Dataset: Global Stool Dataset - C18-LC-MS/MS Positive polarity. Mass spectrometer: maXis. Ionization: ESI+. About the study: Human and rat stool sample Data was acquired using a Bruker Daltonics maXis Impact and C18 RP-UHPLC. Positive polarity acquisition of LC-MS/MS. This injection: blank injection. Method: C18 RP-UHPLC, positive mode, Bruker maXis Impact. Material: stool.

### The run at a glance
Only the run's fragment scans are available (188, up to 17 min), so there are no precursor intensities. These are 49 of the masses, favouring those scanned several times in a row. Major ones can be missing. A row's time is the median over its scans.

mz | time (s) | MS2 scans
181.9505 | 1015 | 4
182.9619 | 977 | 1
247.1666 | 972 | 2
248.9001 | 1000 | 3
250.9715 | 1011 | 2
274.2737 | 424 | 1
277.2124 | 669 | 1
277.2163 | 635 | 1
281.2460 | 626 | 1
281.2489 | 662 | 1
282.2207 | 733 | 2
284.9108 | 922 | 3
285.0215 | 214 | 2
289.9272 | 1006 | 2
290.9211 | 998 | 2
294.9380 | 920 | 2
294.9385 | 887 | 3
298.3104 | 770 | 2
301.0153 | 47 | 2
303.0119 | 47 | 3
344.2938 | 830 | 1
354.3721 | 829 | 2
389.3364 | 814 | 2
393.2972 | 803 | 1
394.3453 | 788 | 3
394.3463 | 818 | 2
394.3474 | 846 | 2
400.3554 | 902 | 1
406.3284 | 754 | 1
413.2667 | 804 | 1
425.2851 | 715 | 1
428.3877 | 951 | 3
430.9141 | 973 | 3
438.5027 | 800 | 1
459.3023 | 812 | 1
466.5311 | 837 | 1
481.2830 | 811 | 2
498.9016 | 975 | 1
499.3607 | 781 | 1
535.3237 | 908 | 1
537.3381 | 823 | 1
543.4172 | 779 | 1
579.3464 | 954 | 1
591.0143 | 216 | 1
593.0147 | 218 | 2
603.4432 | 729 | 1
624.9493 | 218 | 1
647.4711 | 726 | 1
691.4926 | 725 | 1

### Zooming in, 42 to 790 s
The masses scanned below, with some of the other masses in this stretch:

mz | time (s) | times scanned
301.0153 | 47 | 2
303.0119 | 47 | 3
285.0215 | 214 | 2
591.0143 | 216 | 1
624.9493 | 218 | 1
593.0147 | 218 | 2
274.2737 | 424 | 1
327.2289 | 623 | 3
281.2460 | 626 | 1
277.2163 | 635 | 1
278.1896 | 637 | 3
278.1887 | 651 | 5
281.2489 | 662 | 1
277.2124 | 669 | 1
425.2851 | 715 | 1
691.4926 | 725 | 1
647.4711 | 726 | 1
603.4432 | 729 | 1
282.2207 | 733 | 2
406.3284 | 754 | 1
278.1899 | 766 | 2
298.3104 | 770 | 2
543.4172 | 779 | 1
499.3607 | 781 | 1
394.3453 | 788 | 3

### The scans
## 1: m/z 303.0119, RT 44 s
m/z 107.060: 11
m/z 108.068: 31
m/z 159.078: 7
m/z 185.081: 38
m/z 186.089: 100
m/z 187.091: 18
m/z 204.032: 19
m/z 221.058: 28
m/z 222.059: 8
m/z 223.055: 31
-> Mass differences fit SO3 to 223.055. No formula scored well. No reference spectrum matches.

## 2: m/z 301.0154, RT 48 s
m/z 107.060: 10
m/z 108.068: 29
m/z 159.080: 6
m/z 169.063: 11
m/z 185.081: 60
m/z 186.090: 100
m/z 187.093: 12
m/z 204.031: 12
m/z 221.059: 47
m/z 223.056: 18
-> Mass differences fit SO3 to 221.059. Tentative formulas, best first: C10H10ClN4O3S+, score 0.17. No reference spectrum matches.

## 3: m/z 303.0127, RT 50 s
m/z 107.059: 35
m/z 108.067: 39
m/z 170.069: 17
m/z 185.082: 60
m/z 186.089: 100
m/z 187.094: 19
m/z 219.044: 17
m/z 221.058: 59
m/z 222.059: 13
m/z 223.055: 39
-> Mass differences fit SO3 to 223.055. Tentative formulas, best first: C10H12ClN4OS2+, score 0.09. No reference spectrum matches.

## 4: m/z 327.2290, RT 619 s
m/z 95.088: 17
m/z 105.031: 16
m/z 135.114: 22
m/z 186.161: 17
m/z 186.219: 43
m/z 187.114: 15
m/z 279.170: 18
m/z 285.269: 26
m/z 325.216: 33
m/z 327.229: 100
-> Tentative composition C20H32NaO2+. A better scan would help confirm this.

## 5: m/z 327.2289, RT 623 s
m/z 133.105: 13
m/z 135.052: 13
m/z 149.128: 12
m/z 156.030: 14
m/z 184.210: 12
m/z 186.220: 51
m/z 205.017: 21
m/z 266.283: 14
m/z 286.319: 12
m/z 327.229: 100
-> Tentative composition C20H32NaO2+. A better scan would help confirm this.

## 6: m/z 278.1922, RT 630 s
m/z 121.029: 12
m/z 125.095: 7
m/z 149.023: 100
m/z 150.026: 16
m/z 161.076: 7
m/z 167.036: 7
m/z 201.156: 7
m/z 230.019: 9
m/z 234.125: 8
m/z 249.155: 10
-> Tentative composition C20H24N+. A better scan would help confirm this. Much of the strong signal is not assigned to this ion.

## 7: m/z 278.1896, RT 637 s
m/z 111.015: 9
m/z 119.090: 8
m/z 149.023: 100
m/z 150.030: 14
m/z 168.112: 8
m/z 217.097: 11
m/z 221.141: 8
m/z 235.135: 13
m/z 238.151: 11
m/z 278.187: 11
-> No formula scored well. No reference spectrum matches.

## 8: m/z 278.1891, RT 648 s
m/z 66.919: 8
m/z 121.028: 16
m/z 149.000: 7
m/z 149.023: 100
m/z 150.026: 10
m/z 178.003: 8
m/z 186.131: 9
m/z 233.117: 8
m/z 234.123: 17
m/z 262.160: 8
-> Tentative composition C20H24N+. A better scan would help confirm this. Much of the strong signal is not assigned to this ion.

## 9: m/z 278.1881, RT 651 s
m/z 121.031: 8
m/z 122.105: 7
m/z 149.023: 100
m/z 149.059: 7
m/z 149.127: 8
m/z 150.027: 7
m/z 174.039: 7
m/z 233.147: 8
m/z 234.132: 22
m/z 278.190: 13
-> Tentative composition C20H24N+. A better scan would help confirm this. Much of the strong signal is not assigned to this ion.

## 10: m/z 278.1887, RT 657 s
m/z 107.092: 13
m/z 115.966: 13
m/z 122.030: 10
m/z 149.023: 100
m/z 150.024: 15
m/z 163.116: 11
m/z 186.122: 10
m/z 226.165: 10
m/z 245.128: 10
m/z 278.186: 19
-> Tentative composition C20H24N+. A better scan would help confirm this. Much of the strong signal is not assigned to this ion.

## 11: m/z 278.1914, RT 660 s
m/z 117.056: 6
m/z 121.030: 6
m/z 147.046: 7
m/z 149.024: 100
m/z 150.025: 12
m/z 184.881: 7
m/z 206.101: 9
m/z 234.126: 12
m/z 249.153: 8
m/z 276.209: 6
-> Tentative composition C20H24N+. A better scan would help confirm this. Much of the strong signal is not assigned to this ion.

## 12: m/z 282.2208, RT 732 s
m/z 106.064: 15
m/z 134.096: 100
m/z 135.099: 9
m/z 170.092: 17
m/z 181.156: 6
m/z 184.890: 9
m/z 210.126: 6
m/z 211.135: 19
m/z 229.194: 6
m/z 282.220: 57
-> Tentatively DBDPA, CC(C)(C)c1ccc(Nc2ccc(C(C)(C)C)cc2)cc1 or a related isomer (C20H27N, [M+H]+). (p = 0.58). Likely class: Benzene and substituted derivatives.
Fragment ions:
m/z 106.064 C7H8N+ (C13H20 lost)
m/z 134.096 C9H12N+ (C11H16 lost)
m/z 210.126 C15H16N+ (C5H12 lost)
m/z 229.194 C17H25+ (C3H3N lost)
m/z 282.220 precursor
Possible structures for C20H27N [M+H]+ (probability):
DBDPA, CC(C)(C)c1ccc(Nc2ccc(C(C)(C)C)cc2)cc1, p=43%
N-phenyl-4-(2,4,4-trimethylpentan-2-yl)aniline, CC(C)(C)CC(C)(C)c1ccc(Nc2ccccc2)cc1, p=11%
4-butyl-N-(4-tert-butylphenyl)aniline, CCCCc1ccc(Nc2ccc(C(C)(C)C)cc2)cc1, p=3%
other, p=43%

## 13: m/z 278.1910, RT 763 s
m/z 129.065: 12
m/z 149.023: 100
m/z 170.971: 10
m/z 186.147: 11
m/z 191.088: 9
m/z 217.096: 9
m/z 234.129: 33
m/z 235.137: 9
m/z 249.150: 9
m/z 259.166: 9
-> Tentative composition C20H24N+. A better scan would help confirm this. Much of the strong signal is not assigned to this ion.

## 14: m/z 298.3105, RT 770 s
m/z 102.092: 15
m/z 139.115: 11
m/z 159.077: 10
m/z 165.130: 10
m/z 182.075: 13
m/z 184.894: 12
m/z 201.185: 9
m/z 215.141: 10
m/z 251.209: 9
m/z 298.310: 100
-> Tentative composition C19H40NO+.

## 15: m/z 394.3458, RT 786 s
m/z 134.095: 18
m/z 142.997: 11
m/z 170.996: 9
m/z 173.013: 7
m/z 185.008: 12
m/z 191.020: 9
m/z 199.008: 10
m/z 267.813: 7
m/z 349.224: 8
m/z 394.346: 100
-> Tentative composition C28H44N+. The call may need more than this one scan.

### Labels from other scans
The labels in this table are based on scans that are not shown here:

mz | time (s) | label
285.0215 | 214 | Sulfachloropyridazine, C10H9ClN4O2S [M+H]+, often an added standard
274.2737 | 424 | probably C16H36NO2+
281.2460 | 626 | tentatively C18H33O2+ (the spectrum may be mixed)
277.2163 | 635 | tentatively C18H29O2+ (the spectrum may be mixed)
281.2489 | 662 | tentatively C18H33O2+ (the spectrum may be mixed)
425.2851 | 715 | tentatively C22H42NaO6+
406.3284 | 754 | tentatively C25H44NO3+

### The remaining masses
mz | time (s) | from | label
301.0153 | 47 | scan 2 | unknown
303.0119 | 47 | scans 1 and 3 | unknown
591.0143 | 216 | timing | probably [2M+Na]+ of the molecule that gives 285.0215 (Sulfachloropyridazine), often an added standard
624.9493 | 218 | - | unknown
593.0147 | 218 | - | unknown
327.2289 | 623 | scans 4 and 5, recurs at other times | tentatively C20H32NaO2+ (perhaps background, or a peak's tail)
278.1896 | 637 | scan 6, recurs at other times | tentatively C20H24N+ (the spectrum may be mixed) (perhaps background, or a peak's tail)
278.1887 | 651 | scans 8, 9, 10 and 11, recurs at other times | tentatively C20H24N+ (the spectrum may be mixed) (perhaps background, or a peak's tail)
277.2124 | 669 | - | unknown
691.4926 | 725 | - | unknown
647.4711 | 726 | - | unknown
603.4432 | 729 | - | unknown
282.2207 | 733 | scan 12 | tentatively DBDPA or an isomer, C20H27N [M+H]+, usually a lab contaminant
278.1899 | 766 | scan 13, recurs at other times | tentatively C20H24N+ (the spectrum may be mixed) (perhaps background, or a peak's tail)
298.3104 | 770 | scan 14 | tentatively C19H40NO+
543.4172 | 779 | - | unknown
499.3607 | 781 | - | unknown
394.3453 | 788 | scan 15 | tentatively C28H44N+

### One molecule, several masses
- At 214 s, 2 masses probably come from one molecule, Sulfachloropyridazine (C10H9ClN4O2S), often an added standard: 285.0215 [M+H]+ and 591.0143 [2M+Na]+.